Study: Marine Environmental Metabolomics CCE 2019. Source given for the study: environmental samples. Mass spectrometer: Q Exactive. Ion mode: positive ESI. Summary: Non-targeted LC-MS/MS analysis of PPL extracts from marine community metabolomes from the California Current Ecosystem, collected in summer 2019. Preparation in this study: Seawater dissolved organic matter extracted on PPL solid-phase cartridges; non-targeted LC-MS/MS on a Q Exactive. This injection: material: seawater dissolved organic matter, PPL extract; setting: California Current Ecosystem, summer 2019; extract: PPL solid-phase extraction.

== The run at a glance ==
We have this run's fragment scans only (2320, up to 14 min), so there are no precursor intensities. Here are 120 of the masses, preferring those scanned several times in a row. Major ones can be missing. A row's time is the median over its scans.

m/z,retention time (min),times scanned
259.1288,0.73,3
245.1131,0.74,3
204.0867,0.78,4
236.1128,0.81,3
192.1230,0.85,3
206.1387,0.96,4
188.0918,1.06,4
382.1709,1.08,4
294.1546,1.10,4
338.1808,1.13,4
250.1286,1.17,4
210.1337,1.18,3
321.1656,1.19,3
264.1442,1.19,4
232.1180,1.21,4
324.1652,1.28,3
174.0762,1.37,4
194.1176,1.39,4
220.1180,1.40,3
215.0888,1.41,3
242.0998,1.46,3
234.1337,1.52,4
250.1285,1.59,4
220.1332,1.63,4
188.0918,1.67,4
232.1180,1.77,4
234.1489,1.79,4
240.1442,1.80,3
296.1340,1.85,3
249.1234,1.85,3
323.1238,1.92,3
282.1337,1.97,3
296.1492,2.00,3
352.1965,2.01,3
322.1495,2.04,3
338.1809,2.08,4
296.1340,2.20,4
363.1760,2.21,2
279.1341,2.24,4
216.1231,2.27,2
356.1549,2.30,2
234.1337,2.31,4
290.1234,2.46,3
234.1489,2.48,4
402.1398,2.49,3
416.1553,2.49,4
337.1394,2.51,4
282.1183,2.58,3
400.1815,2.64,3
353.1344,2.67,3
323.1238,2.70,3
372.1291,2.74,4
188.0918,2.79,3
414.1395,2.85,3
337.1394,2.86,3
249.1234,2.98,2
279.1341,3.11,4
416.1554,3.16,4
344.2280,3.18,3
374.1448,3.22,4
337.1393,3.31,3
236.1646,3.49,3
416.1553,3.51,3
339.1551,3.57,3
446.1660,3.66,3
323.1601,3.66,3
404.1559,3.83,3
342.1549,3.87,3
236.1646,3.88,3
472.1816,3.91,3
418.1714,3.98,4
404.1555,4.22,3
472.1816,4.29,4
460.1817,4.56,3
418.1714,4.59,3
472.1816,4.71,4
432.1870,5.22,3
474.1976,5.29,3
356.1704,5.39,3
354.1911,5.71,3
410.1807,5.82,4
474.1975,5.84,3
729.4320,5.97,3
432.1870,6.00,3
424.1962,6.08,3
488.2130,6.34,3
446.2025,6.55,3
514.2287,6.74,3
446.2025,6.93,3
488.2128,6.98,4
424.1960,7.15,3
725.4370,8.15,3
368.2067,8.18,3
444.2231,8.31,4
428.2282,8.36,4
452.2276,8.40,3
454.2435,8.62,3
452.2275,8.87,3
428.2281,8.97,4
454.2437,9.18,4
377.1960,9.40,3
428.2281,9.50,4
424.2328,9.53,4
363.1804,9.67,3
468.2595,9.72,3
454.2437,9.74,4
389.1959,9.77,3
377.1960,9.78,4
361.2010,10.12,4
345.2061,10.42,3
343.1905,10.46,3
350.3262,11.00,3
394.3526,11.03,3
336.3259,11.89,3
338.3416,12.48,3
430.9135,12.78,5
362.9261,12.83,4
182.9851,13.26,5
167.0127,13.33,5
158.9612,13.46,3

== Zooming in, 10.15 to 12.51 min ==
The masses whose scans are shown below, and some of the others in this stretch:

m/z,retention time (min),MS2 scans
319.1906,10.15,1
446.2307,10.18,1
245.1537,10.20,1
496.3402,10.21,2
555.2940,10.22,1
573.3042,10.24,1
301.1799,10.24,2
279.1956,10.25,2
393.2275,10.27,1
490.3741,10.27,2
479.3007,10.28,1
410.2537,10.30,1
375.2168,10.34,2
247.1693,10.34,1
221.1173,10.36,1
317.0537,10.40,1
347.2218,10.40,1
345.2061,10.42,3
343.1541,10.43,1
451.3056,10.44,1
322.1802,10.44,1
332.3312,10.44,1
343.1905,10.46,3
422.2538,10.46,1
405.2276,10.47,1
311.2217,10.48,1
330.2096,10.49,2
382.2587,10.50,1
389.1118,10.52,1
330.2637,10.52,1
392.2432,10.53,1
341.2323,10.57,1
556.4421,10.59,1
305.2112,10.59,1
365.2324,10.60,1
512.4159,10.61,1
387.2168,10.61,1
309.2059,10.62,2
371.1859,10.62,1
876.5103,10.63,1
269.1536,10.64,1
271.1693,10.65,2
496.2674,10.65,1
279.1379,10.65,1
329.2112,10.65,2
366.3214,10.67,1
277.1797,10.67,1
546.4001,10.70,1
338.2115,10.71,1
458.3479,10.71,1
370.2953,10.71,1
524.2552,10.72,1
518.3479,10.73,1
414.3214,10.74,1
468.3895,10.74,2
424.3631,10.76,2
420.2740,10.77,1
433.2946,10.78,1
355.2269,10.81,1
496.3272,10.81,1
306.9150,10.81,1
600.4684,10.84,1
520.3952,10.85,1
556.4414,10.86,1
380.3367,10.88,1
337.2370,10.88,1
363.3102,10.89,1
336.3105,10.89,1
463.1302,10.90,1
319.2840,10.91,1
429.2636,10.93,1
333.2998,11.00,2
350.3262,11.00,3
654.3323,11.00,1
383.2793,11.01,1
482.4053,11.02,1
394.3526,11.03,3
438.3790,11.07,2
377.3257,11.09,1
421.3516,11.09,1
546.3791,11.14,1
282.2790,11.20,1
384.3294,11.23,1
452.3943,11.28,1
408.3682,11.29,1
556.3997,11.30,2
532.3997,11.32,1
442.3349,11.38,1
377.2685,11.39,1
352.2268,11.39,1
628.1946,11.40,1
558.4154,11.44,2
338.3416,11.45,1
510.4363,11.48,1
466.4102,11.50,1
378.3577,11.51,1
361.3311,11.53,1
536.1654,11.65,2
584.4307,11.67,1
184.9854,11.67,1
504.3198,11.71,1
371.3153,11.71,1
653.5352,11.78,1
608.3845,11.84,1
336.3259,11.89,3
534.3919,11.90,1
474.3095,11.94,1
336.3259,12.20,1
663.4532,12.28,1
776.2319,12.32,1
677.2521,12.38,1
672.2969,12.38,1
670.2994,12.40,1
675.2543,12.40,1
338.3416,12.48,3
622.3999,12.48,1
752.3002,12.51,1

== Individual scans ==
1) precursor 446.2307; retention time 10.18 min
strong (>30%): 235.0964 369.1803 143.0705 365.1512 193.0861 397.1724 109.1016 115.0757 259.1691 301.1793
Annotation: By mass alone: 143.0705 C7H11O3+, 115.0757 C6H11O2+, 109.1016 C8H13+.

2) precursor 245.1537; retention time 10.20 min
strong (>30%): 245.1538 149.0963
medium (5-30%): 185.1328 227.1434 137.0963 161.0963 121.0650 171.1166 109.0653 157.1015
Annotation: The ion is C16H21O2+. Confidence 1.00.
Peaks: 245.1538: C16H21O2+ precursor; 227.1434: C16H19O+ (H2O lost); 185.1328: C14H17+ (C2H4O2 lost); 171.1166: C13H15+ (C3H6O2 lost); 161.0963: C11H13O+ (C5H8O lost); 157.1015: C12H13+ (C4H8O2 lost); 149.0963: C10H13O+ (C6H8O lost); 137.0963: C9H13O+; 121.0650: C8H9O+; 109.0653: C7H9O+

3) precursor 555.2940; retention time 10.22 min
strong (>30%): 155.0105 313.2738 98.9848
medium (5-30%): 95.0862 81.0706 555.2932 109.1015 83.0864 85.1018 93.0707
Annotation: Likely the lipid LPI 16:0 (C25H49O12P, [M+H-H2O]+). Confidence 0.78.
Peaks: 555.2932: C25H48O11P+ precursor; 313.2738: C19H37O3+; 155.0105: C3H8O5P+; 109.1015: C8H13+; 98.9848: H4O4P+; 95.0862: C7H11+; 93.0707: C7H9+; 85.1018: C6H13+; 83.0864: C6H11+; 81.0706: C6H9+

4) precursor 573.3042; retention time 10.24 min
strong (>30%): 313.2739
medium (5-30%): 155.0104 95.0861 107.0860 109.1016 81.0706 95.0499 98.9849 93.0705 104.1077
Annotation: Comes out with scan 3, and the two masses fit one molecule, C25H49O12P, as [M+H-H2O]+ there and [M+H]+ here. So this ion is probably C25H50O12P+.
Peaks: 313.2739: C19H37O3+; 155.0104: C3H8O5P+; 109.1016: C8H13+; 107.0860: C8H11+; 98.9849: H4O4P+; 95.0861: C7H11+; 95.0499: C6H7O+; 93.0705: C7H9+; 81.0706: C6H9+

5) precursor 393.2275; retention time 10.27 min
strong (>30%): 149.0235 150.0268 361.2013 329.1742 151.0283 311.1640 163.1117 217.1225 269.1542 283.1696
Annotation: Likely formula C22H32O6 ([M+H]+, ion C22H33O6+). Confidence 0.83.
Peaks: 361.2013: C21H29O5+ (CH4O lost); 311.1640: C20H23O3+; 283.1696: C19H23O2+; 217.1225: C14H17O2+; 163.1117: C11H15O+; 149.0235: C8H5O3+

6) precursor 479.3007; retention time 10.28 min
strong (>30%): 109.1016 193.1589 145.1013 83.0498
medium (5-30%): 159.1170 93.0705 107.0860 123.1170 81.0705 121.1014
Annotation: The ion is C27H43O7+. Confidence 1.00.
Peaks: 193.1589: C13H21O+; 159.1170: C12H15+; 145.1013: C11H13+; 123.1170: C9H15+; 121.1014: C9H13+; 109.1016: C8H13+; 107.0860: C8H11+; 93.0705: C7H9+; 83.0498: C5H7O+; 81.0705: C6H9+

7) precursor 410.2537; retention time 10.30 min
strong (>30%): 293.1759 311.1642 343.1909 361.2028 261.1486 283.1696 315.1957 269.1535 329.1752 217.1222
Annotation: Appears at about the same time as scan 5, and the two masses fit one molecule, C22H32O6, as [M+H]+ there and [M+NH4]+ here. The ion is then C22H36NO6+.
Structure candidates for C22H32O6 [M+NH4]+, most likely first: COC(=O)CC1(C)C(C(C)(C)C(=O)OC)CCC23CC(C)=CC2OC(=O)CC13 0.06; COC(=O)CC(C)C(=O)CC1C(C)=CC(=O)C2C(C)(C(=O)OC)CCCC12C 0.04; other 0.90
Peaks: 361.2028: C21H29O5+; 343.1909: C21H27O4+; 329.1752: C20H25O4+; 315.1957: C20H27O3+; 311.1642: C20H23O3+; 293.1759: C17H25O4+; 283.1696: C19H23O2+; 261.1486: C16H21O3+; 217.1222: C14H17O2+

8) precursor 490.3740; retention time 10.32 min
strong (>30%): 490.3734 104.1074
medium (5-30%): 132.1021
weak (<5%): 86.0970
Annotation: The ion is C26H52NO7+. Confidence 0.99.
Peaks: 490.3734: C26H52NO7+ precursor; 132.1021: C6H14NO2+; 104.1074: C5H14NO+

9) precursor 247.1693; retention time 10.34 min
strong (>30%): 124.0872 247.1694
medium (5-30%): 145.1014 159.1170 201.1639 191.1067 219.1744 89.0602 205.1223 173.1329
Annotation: The ion is C16H23O2+. Confidence 1.00.
Peaks: 247.1694: C16H23O2+ precursor; 219.1744: C15H23O+ (CO lost); 205.1223: C13H17O2+ (C3H6 lost); 201.1639: C15H21+ (CH2O2 lost); 191.1067: C12H15O2+ (C4H8 lost); 173.1329: C13H17+ (C3H6O2 lost); 159.1170: C12H15+ (C4H8O2 lost); 145.1014: C11H13+

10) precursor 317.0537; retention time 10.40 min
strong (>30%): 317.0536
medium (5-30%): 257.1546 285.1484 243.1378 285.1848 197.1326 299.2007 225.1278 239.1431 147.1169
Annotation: Not annotated.

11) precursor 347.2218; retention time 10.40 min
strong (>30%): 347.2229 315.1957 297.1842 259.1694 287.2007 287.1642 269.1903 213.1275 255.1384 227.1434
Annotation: The ion is C21H31O4+. Confidence 1.00.
Structure candidates for C21H30O4 [M+H]+, most likely first: COC(=O)C1=CC23CC(C)CCC2C2(C)CCC(C(C)C)C(=O)C12O3 0.10; other 0.90
Peaks: 347.2229: C21H31O4+ precursor; 315.1957: C20H27O3+ (CH4O lost); 287.2007: C19H27O2+ (C2H4O2 lost); 287.1642: C18H23O3+ (C3H8O lost); 269.1903: C19H25O+ (C2H6O3 lost); 259.1694: C17H23O2+ (C4H8O2 lost); 227.1434: C16H19O+; 213.1275: C15H17O+

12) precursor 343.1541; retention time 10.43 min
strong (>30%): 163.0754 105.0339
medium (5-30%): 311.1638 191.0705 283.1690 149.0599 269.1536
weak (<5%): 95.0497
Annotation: Likely Di(propylene glycol) dibenzoate, CC(COCC(C)OC(=O)c1ccccc1)OC(=O)c1ccccc1 or a close isomer (C20H22O5, [M+H]+). Confidence 0.81. Likely class: Benzene and substituted derivatives.
Structure candidates for C20H22O5 [M+H]+, most likely first: Di(propylene glycol) dibenzoate, CC(COCC(C)OC(=O)c1ccccc1)OC(=O)c1ccccc1 0.23; 3-(3-benzoyloxypropoxy)propyl benzoate, O=C(OCCCOCCCOC(=O)c1ccccc1)c1ccccc1 0.18; 2-(2-benzoyloxypropoxy)propyl benzoate, CC(COC(=O)c1ccccc1)OCC(C)OC(=O)c1ccccc1 0.15; 2-(1-benzoyloxypropan-2-yloxy)propyl benzoate, CC(COC(=O)c1ccccc1)OC(C)COC(=O)c1ccccc1 0.03; other 0.41
Peaks: 269.1536: C18H21O2+ (C2H2O3 lost); 191.0705: C11H11O3+; 163.0754: C10H11O2+; 149.0599: C9H9O2+; 105.0339: C7H5O+

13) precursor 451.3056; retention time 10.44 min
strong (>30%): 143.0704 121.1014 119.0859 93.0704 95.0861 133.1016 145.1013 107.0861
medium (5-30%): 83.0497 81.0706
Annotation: Likely formula C26H42O6 ([M+H]+, ion C26H43O6+). Confidence 0.82.
Peaks: 145.1013: C11H13+; 143.0704: C7H11O3+; 133.1016: C10H13+; 121.1014: C9H13+; 119.0859: C9H11+; 107.0861: C8H11+; 95.0861: C7H11+; 93.0704: C7H9+; 83.0497: C5H7O+; 81.0706: C6H9+

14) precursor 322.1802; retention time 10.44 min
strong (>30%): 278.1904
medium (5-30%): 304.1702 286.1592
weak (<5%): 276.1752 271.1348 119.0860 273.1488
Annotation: Likely formula C21H23NO2 ([M+H]+, ion C21H24NO2+). Confidence 0.94.
Peaks: 304.1702: C21H22NO+ (H2O lost); 286.1592: C21H20N+ (2 H2O lost); 278.1904: C20H24N+ (CO2 lost); 276.1752: C20H22N+ (CH2O2 lost)

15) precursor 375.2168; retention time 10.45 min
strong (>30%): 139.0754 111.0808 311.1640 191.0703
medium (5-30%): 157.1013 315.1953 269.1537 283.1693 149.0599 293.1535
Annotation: The ion is C22H31O5+. Confidence 1.00.
Peaks: 315.1953: C20H27O3+ (C2H4O2 lost); 311.1640: C20H23O3+; 293.1535: C20H21O2+; 283.1693: C19H23O2+ (C3H8O3 lost); 269.1537: C18H21O2+; 191.0703: C11H11O3+; 157.1013: C12H13+; 149.0599: C9H9O2+; 139.0754: C8H11O2+; 111.0808: C7H11O+

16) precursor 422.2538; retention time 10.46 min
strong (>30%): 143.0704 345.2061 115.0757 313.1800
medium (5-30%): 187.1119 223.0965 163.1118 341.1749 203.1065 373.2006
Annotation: Likely formula C23H32O6 ([M+NH4]+, ion C23H36NO6+). Confidence 0.93.
Peaks: 345.2061: C21H29O4+ (C2H7NO2 lost); 341.1749: C21H25O4+; 313.1800: C20H25O3+; 223.0965: C12H15O4+; 203.1065: C13H15O2+; 187.1119: C13H15O+; 163.1118: C11H15O+; 143.0704: C7H11O3+; 115.0757: C6H11O2+

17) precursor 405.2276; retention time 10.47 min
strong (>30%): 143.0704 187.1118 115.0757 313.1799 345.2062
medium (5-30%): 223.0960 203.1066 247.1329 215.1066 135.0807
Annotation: Comes out with scan 16, and the two masses fit one molecule, C23H32O6, as [M+NH4]+ there and [M+H]+ here. So this ion is probably C23H33O6+.
Peaks: 345.2062: C21H29O4+ (C2H4O2 lost); 313.1799: C20H25O3+ (C3H8O3 lost); 247.1329: C15H19O3+; 215.1066: C14H15O2+; 203.1066: C13H15O2+; 187.1118: C13H15O+; 143.0704: C7H11O3+; 135.0807: C9H11O+; 115.0757: C6H11O2+

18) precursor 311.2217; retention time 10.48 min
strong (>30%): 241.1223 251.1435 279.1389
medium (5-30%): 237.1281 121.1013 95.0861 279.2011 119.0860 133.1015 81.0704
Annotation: The ion is C18H31O4+.

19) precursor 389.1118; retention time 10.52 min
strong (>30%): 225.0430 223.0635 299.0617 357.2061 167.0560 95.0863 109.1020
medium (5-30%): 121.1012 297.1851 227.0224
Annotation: By mass alone: 121.1012 C9H13+, 109.1020 C8H13+, 95.0863 C7H11+.

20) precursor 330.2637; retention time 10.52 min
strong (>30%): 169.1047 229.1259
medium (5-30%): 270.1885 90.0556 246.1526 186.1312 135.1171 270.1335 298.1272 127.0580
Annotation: Best ion formula, uncertain: C18H36NO4+. Much of the strong signal is not assigned to this ion.

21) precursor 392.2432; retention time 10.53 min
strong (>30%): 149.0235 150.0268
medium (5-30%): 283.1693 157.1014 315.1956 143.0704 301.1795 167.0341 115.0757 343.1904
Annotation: Likely formula C22H30O5 ([M+NH4]+, ion C22H34NO5+). Confidence 0.86.
Peaks: 343.1904: C21H27O4+; 315.1956: C20H27O3+ (C2H7NO2 lost); 283.1693: C19H23O2+; 167.0341: C8H7O4+; 157.1014: C12H13+; 149.0235: C8H5O3+; 143.0704: C7H11O3+; 115.0757: C6H11O2+

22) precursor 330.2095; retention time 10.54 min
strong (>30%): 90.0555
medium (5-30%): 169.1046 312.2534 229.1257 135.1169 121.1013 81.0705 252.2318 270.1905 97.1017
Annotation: Likely formula C17H31NO3S ([M+H]+, ion C17H32NO3S+). Confidence 0.88.
Peaks: 270.1905: C15H28NOS+ (C2H4O2 lost); 229.1257: C12H21O2S+; 169.1046: C10H17S+; 135.1169: C10H15+; 121.1013: C9H13+; 97.1017: C7H13+; 90.0555: C3H8NO2+; 81.0705: C6H9+

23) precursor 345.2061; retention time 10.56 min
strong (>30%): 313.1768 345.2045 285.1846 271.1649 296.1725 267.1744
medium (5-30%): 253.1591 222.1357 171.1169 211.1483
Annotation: By mass alone: 171.1169 C13H15+.

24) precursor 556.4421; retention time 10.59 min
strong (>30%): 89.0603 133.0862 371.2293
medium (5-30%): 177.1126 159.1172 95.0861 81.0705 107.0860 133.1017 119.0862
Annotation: Likely formula C28H58O9 ([M+NH4]+, ion C28H62NO9+). A better scan would help confirm this. Confidence 0.84.
Structure candidates for C28H58O9 [M+NH4]+, most likely first: Octaethylene glycol monododecyl ether, CCCCCCCCCCCCOCCOCCOCCOCCOCCOCCOCCOCCO 0.40; other 0.60
Peaks: 371.2293: C16H35O9+; 177.1126: C8H17O4+; 159.1172: C12H15+; 133.1017: C10H13+; 133.0862: C6H13O3+; 119.0862: C9H11+; 107.0860: C8H11+; 95.0861: C7H11+; 89.0603: C4H9O2+; 81.0705: C6H9+

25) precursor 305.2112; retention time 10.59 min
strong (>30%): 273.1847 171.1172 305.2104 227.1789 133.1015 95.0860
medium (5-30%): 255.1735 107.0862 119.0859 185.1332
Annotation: The ion is C19H29O3+. Confidence 1.00.
Structure candidates for C19H28O3 [M+H]+, most likely first: CCC=CC=C1C(=O)C=CC1CCCCCCCC(=O)OC 0.23; other 0.77
Peaks: 305.2104: C19H29O3+ precursor; 185.1332: C14H17+; 171.1172: C13H15+; 133.1015: C10H13+; 119.0859: C9H11+; 107.0862: C8H11+; 95.0860: C7H11+

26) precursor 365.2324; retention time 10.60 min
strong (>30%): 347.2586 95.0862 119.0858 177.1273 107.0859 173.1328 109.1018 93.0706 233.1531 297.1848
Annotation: Likely formula C21H32O5 ([M+H]+, ion C21H33O5+). Confidence 0.87.
Peaks: 297.1848: C20H25O2+; 177.1273: C12H17O+; 173.1328: C13H17+; 119.0858: C9H11+; 109.1018: C8H13+; 107.0859: C8H11+; 95.0862: C7H11+; 93.0706: C7H9+

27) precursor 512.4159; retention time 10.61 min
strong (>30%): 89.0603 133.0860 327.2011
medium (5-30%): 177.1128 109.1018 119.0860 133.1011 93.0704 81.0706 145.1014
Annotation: Likely formula C26H54O8 ([M+NH4]+, ion C26H58NO8+). Confidence 0.74. Likely class: Organooxygen compounds.
Structure candidates for C26H54O8 [M+NH4]+, most likely first: Dodecylheptaglycol, CCCCCCCCCCCCOCCOCCOCCOCCOCCOCCOCCO 0.38; other 0.62
Peaks: 177.1128: C8H17O4+; 145.1014: C11H13+; 133.1011: C10H13+; 133.0860: C6H13O3+; 119.0860: C9H11+; 109.1018: C8H13+; 93.0704: C7H9+; 89.0603: C4H9O2+; 81.0706: C6H9+

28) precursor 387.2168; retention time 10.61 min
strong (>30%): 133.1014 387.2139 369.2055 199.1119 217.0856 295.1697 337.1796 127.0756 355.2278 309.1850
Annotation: By mass alone: 133.1014 C10H13+, 127.0756 C7H11O2+.

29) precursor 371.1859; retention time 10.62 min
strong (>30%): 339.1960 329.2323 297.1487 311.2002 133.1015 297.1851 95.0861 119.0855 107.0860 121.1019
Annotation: The ion is C22H27O5+. Confidence 0.98.
Peaks: 297.1851: C20H25O2+ (C2H2O3 lost); 297.1487: C19H21O3+ (C3H6O2 lost); 133.1015: C10H13+; 121.1019: C9H13+; 119.0855: C9H11+; 107.0860: C8H11+; 95.0861: C7H11+

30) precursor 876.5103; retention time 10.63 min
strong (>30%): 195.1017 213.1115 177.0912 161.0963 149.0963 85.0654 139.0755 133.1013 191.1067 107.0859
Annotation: Tentatively CC1=CC(C)CC2(C)CCC(O2)C23CCC(C)(CC(O2)C2OC(C)(CC2=O)C2OC4(CCCC(O4)C(C)C(=O)OC4CC(C5(O)OCCC(C)C5O)OC4C=C1)CCC2O)O3 or a related isomer (C47H70O14, [M+NH4]+). Confidence 0.51.
Peaks: 195.1017: C11H15O3+; 191.1067: C12H15O2+; 177.0912: C11H13O2+; 161.0963: C11H13O+; 149.0963: C10H13O+; 139.0755: C8H11O2+; 133.1013: C10H13+; 107.0859: C8H11+; 85.0654: C5H9O+

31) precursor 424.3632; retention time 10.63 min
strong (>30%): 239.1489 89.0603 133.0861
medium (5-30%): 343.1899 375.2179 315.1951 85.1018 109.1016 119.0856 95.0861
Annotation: Tentatively Laureth-5, CCCCCCCCCCCCOCCOCCOCCOCCOCCO or a related isomer (C22H46O6, [M+NH4]+). Confidence 0.63. Likely class: Organooxygen compounds.
Peaks: 239.1489: C10H23O6+; 119.0856: C9H11+; 109.1016: C8H13+; 95.0861: C7H11+; 85.1018: C6H13+

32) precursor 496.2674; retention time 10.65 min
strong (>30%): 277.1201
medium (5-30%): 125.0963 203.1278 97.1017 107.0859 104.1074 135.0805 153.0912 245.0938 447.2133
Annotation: Tentative formulas, best first: C22H43NO9P+, score 0.78. If right, neutral C22H42NO9P, [M+H]+. If C22H43NO9P+: peaks explained: 277.1201 C12H22O5P+, 245.0938 C11H18O4P+, 203.1278 C10H19O4+, 153.0912 C9H13O2+, 135.0805 C9H11O+, 125.0963 C8H13O+, 107.0859 C8H11+, 104.1074 C5H14NO+, 97.1017 C7H13+.

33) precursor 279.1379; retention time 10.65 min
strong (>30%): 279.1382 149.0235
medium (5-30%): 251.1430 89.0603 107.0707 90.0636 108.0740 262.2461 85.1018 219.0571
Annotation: Best ion formula, uncertain: C19H19O2+. A better scan would help confirm this.

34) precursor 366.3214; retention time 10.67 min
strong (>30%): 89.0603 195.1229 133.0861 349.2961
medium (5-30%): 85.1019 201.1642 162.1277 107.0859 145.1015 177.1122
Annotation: Tentatively 2-[2-[2-(2-undecoxyethoxy)ethoxy]ethoxy]ethanol, CCCCCCCCCCCOCCOCCOCCOCCO or a related isomer (C19H40O5, [M+NH4]+). Confidence 0.51. Likely class: Organooxygen compounds.
Structure candidates for C19H40O5 [M+NH4]+, most likely first: 2-[2-[2-(2-undecoxyethoxy)ethoxy]ethoxy]ethanol, CCCCCCCCCCCOCCOCCOCCOCCO 0.25; other 0.75
Peaks: 349.2961: C19H41O5+ (NH3 lost); 201.1642: C15H21+; 195.1229: C8H19O5+; 162.1277: C11H16N+; 145.1015: C11H13+; 107.0859: C8H11+; 85.1019: C6H13+

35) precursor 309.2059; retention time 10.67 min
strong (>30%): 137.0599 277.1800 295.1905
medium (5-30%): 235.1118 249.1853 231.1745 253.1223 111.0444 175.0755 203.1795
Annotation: Likely formula C18H28O4 ([M+H]+, ion C18H29O4+). Confidence 0.79.
Peaks: 295.1905: C17H27O4+ (CH2 lost); 277.1800: C17H25O3+ (CH4O lost); 249.1853: C16H25O2+ (C2H4O2 lost); 231.1745: C16H23O+ (C2H6O3 lost); 203.1795: C15H23+; 137.0599: C8H9O2+; 111.0444: C6H7O2+

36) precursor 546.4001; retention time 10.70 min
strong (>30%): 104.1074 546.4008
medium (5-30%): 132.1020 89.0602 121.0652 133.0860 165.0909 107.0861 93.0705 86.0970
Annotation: Best ion formula, uncertain: C29H56NO8+. A better scan would help confirm this. Confidence 0.77.
Peaks: 546.4008: C29H56NO8+ precursor; 165.0909: C10H13O2+; 121.0652: C8H9O+; 107.0861: C8H11+; 93.0705: C7H9+

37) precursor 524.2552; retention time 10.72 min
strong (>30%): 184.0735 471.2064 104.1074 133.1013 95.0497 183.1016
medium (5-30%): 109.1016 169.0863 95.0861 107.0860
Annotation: By mass alone: 133.1013 C10H13+, 109.1016 C8H13+, 107.0860 C8H11+, 104.1074 C5H14NO+, 95.0861 C7H11+, 95.0497 C6H7O+. Commonly read as 104.1074 (choline), though other structures fit.

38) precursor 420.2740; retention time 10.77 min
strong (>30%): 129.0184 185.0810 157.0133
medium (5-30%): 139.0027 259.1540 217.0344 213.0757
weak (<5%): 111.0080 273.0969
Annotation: Best ion formula, uncertain: C24H38NO5+. Confidence 0.89.
Peaks: 259.1540: C13H23O5+; 213.0757: C10H13O5+; 185.0810: C9H13O4+; 157.0133: C6H5O5+; 129.0184: C5H5O4+; 111.0080: C5H3O3+

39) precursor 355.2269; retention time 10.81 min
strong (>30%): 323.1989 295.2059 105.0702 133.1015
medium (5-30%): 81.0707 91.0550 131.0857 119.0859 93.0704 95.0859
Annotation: The ion is C23H31O3+. Confidence 1.00.
Peaks: 295.2059: C21H27O+ (C2H4O2 lost); 133.1015: C10H13+; 131.0857: C10H11+; 119.0859: C9H11+; 105.0702: C8H9+; 95.0859: C7H11+; 93.0704: C7H9+; 91.0550: C7H7+; 81.0707: C6H9+

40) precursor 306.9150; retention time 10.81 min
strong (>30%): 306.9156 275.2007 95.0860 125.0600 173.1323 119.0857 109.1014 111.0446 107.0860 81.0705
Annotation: By mass alone: 95.0860 C7H11+, 81.0705 C6H9+.

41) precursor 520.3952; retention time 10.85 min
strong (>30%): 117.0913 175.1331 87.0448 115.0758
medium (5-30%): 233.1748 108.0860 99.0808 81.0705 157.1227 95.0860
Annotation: Tentative formulas, best first: C26H54N3O7+, score 0.30. By mass alone: 157.1227 C9H17O2+, 117.0913 C6H13O2+, 115.0758 C6H11O2+, 99.0808 C6H11O+, 95.0860 C7H11+, 87.0448 C4H7O2+, 81.0705 C6H9+.

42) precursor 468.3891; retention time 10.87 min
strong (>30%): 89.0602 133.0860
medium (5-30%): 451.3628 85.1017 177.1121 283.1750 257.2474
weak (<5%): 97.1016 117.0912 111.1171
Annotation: Likely formula C24H50O7 ([M+NH4]+, ion C24H54NO7+). Confidence 0.82. Likely class: Organooxygen compounds.
Structure candidates for C24H50O7 [M+NH4]+, most likely first: Hexaethylene glycol monododecyl ether, CCCCCCCCCCCCOCCOCCOCCOCCOCCOCCO 0.24; CCCCCCCCCCC(C)OCCOCCOCCOCCOCCOCCO (in silico) 0.05; other 0.71
Peaks: 451.3628: C24H51O7+ (NH3 lost); 257.2474: C16H33O2+; 97.1016: C7H13+; 85.1017: C6H13+

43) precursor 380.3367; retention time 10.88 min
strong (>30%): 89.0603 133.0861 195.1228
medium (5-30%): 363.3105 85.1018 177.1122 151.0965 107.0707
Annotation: Likely 3,6,9,12-Tetraoxatetracosan-1-ol, CCCCCCCCCCCCOCCOCCOCCOCCO or a close isomer (C20H42O5, [M+NH4]+). Confidence 0.83. Likely class: Organooxygen compounds.
Peaks: 363.3105: C20H43O5+ (NH3 lost); 195.1228: C8H19O5+; 151.0965: C6H15O4+; 107.0707: C4H11O3+; 85.1018: C6H13+

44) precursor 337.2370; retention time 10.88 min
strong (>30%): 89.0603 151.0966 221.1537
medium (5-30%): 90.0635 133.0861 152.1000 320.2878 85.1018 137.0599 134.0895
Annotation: Likely formula C20H32O4 ([M+H]+, ion C20H33O4+). Confidence 0.84.
Peaks: 221.1537: C14H21O2+; 151.0966: C6H15O4+; 137.0599: C8H9O2+; 85.1018: C6H13+

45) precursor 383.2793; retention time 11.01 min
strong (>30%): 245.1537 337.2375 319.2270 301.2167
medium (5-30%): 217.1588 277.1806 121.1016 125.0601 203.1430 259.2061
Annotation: Likely formula C22H38O5 ([M+H]+, ion C22H39O5+). Confidence 0.85.
Peaks: 337.2375: C20H33O4+ (C2H6O lost); 319.2270: C20H31O3+; 301.2167: C20H29O2+; 203.1430: C14H19O+; 125.0601: C7H9O2+; 121.1016: C9H13+

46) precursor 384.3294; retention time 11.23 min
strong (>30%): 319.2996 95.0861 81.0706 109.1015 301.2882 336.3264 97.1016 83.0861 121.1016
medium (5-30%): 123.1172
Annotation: Likely formula C23H45NOS ([M+H]+, ion C23H46NOS+). Confidence 0.85.
Peaks: 336.3264: C22H42NO+ (CH4S lost); 319.2996: C22H39O+; 123.1172: C9H15+; 121.1016: C9H13+; 109.1015: C8H13+; 97.1016: C7H13+; 95.0861: C7H11+; 83.0861: C6H11+; 81.0706: C6H9+

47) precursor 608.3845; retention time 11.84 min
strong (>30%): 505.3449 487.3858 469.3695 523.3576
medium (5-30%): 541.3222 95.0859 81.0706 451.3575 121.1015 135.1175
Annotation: By mass alone: 135.1175 C10H15+, 121.1015 C9H13+, 95.0859 C7H11+, 81.0706 C6H9+.

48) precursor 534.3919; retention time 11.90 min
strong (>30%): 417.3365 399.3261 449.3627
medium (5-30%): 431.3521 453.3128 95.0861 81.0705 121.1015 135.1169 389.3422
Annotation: Best ion formula, uncertain: C29H57ClNO5+.

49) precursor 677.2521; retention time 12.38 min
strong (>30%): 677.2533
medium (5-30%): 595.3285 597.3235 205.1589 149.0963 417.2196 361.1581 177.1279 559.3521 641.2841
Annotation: By mass alone: 149.0963 C10H13O+.

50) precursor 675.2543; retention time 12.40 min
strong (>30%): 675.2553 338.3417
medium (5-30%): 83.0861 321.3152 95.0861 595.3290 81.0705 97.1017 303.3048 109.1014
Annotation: By mass alone: 109.1014 C8H13+, 97.1017 C7H13+, 95.0861 C7H11+, 83.0861 C6H11+, 81.0705 C6H9+.

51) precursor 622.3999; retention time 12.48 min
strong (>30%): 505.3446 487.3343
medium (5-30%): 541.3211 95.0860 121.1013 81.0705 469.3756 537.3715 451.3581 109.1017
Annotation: Tentative formulas, best first: C40H52N3O3+, score 0.25. By mass alone: 121.1013 C9H13+, 109.1017 C8H13+, 95.0860 C7H11+, 81.0705 C6H9+.

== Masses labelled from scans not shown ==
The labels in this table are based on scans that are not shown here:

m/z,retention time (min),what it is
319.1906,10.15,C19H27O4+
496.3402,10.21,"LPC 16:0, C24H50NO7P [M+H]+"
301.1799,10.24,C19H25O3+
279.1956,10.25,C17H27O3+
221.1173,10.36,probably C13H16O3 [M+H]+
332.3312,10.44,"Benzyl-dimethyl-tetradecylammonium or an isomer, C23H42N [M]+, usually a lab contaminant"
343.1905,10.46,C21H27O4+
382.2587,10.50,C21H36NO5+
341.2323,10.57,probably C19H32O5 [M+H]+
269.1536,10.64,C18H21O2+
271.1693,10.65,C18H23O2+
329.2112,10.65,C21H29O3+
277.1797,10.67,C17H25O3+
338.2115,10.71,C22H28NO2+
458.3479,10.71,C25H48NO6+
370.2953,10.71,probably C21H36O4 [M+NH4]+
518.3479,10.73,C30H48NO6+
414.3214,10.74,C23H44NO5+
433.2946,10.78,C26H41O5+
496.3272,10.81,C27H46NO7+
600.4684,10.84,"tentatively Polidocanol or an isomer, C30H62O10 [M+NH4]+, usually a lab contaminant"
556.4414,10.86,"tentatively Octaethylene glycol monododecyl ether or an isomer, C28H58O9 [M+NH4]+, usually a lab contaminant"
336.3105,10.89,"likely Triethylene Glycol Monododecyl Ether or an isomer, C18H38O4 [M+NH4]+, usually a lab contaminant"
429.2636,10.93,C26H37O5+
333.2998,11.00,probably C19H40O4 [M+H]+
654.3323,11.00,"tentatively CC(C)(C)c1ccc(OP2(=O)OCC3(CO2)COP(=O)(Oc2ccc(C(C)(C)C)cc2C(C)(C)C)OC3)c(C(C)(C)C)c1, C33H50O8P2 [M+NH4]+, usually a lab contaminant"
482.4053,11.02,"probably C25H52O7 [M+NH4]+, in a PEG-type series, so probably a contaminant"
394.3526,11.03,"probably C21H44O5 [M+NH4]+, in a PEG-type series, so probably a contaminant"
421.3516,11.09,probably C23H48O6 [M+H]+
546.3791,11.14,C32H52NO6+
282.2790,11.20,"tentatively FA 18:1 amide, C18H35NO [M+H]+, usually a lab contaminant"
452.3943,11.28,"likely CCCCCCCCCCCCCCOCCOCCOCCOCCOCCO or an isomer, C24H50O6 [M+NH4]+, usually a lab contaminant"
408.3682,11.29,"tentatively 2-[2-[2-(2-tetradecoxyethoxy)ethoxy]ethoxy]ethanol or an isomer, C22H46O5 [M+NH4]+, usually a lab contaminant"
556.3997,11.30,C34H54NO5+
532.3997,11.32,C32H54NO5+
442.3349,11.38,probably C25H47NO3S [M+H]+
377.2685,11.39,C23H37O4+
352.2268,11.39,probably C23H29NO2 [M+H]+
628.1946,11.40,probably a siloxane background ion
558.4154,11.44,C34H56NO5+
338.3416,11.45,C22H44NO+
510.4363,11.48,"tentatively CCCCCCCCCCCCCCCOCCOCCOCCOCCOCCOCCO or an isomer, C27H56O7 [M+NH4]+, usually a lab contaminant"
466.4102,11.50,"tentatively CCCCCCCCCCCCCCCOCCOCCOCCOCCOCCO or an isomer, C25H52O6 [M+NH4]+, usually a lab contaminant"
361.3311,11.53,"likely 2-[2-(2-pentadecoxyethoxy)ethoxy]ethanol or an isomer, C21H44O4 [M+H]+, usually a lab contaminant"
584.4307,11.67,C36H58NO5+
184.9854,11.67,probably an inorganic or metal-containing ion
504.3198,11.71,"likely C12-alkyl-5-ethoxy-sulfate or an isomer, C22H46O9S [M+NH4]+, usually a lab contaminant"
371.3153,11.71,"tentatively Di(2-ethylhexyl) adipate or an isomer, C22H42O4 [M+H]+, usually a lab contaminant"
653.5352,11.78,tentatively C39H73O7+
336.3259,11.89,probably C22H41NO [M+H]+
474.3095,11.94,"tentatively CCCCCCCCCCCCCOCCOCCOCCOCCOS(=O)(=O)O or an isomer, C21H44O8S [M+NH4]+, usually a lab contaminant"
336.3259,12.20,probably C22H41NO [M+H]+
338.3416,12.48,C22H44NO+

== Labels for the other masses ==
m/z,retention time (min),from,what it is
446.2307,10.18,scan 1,unlabelled
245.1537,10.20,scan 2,C16H21O2+
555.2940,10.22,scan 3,"likely LPI 16:0, C25H49O12P [M+H-H2O]+"
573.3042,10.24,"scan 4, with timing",probably [M+H]+ of the molecule that gives 555.2940 (likely LPI 16:0)
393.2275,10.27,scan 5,probably C22H32O6 [M+H]+
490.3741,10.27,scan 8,C26H52NO7+
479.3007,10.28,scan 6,C27H43O7+
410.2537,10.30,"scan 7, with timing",probably [M+NH4]+ of the molecule that gives 393.2275 (C22H32O6)
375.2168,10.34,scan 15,C22H31O5+
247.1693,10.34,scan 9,C16H23O2+
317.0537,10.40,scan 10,unlabelled
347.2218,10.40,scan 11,C21H31O4+
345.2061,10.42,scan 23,unlabelled
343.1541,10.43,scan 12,"likely Di(propylene glycol) dibenzoate or an isomer, C20H22O5 [M+H]+, usually a lab contaminant"
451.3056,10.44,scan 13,probably C26H42O6 [M+H]+
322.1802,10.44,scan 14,probably C21H23NO2 [M+H]+
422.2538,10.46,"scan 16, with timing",probably [M+NH4]+ of the molecule that gives 405.2276 (C23H32O6)
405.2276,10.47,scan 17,probably C23H32O6 [M+H]+
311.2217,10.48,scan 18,probably C18H31O4+
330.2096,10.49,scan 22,probably C17H31NO3S [M+H]+
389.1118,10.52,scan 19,unlabelled
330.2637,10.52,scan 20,tentatively C18H36NO4+ (the spectrum may be mixed)
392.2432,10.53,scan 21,probably C22H30O5 [M+NH4]+
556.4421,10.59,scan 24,"probably C28H58O9 [M+NH4]+, in a PEG-type series, so probably a contaminant"
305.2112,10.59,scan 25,C19H29O3+
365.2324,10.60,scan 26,probably C21H32O5 [M+H]+
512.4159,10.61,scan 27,"probably C26H54O8 [M+NH4]+, in a PEG-type series, so probably a contaminant"
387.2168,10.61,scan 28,unlabelled
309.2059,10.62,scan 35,probably C18H28O4 [M+H]+
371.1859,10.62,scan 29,C22H27O5+
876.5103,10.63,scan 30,"tentatively CC1=CC(C)CC2(C)CCC(O2)C23CCC(C)(CC(O2)C2OC(C)(CC2=O)C2OC4(CCCC(O4)C(C)C(=O)OC4CC(C5(O)OCCC(C)C5O)OC4C=C1)CCC2O)O3 or an isomer, C47H70O14 [M+NH4]+"
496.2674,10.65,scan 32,unlabelled
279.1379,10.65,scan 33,tentatively C19H19O2+
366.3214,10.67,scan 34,"tentatively 2-[2-[2-(2-undecoxyethoxy)ethoxy]ethoxy]ethanol or an isomer, C19H40O5 [M+NH4]+, usually a lab contaminant"
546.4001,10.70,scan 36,tentatively C29H56NO8+
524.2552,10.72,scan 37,unlabelled
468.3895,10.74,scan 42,"probably C24H50O7 [M+NH4]+, in a PEG-type series, so probably a contaminant"
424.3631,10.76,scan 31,"tentatively Laureth-5 or an isomer, C22H46O6 [M+NH4]+, usually a lab contaminant"
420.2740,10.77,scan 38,tentatively C24H38NO5+
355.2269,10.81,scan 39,C23H31O3+
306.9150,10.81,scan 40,unlabelled
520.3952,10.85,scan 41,unlabelled
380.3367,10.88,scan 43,"likely 3,6,9,12-Tetraoxatetracosan-1-ol or an isomer, C20H42O5 [M+NH4]+, usually a lab contaminant"
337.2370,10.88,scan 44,probably C20H32O4 [M+H]+
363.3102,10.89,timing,"probably [M+H]+ of the molecule that gives 380.3367 (likely 3,6,9,12-Tetraoxatetracosan-1-ol or an isomer), usually a lab contaminant"
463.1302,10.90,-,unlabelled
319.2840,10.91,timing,"probably [M+H]+ of the molecule that gives 336.3105 (likely Triethylene Glycol Monododecyl Ether or an isomer), usually a lab contaminant"
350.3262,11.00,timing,probably [M+NH4]+ of the molecule that gives 333.2998 (C19H40O4)
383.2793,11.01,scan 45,probably C22H38O5 [M+H]+
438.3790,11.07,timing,probably [M+NH4]+ of the molecule that gives 421.3516 (C23H48O6)
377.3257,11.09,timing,"probably [M+H]+ of the molecule that gives 394.3526 (C21H44O5), in a PEG-type series, so probably a contaminant"
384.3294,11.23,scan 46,probably C23H45NOS [M+H]+
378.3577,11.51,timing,"probably [M+NH4]+ of the molecule that gives 361.3311 (likely 2-[2-(2-pentadecoxyethoxy)ethoxy]ethanol or an isomer), usually a lab contaminant"
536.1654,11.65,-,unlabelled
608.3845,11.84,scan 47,unlabelled
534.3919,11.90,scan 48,tentatively C29H57ClNO5+
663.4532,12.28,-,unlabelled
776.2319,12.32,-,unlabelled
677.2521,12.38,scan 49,unlabelled
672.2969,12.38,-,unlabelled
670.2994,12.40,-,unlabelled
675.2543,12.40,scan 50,unlabelled
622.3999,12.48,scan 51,unlabelled
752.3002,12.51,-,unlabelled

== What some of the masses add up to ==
- At 10.22 min, 2 masses probably come from one molecule, likely LPI 16:0 (C25H49O12P): 555.2940 [M+H-H2O]+ and 573.3042 [M+H]+.
- At 10.27 min, 2 masses probably come from one molecule, C22H32O6: 393.2275 [M+H]+ and 410.2537 [M+NH4]+.
- At 10.47 min, 2 masses probably come from one molecule, C23H32O6: 405.2276 [M+H]+ and 422.2538 [M+NH4]+.
- At 10.88 min, 2 masses probably come from one molecule, likely 3,6,9,12-Tetraoxatetracosan-1-ol or an isomer (C20H42O5), usually a lab contaminant: 380.3367 [M+NH4]+ and 363.3102 [M+H]+.
- At 10.89 min, 2 masses probably come from one molecule, likely Triethylene Glycol Monododecyl Ether or an isomer (C18H38O4), usually a lab contaminant: 336.3105 [M+NH4]+ and 319.2840 [M+H]+.
- At 11.00 min, 2 masses probably come from one molecule, C19H40O4: 333.2998 [M+H]+ and 350.3262 [M+NH4]+.
- At 11.03 min, 2 masses probably come from one molecule, C21H44O5, in a PEG-type series, so probably a contaminant: 394.3526 [M+NH4]+ and 377.3257 [M+H]+.
- At 11.09 min, 2 masses probably come from one molecule, C23H48O6: 421.3516 [M+H]+ and 438.3790 [M+NH4]+.
- At 11.53 min, 2 masses probably come from one molecule, likely 2-[2-(2-pentadecoxyethoxy)ethoxy]ethanol or an isomer (C21H44O4), usually a lab contaminant: 361.3311 [M+H]+ and 378.3577 [M+NH4]+.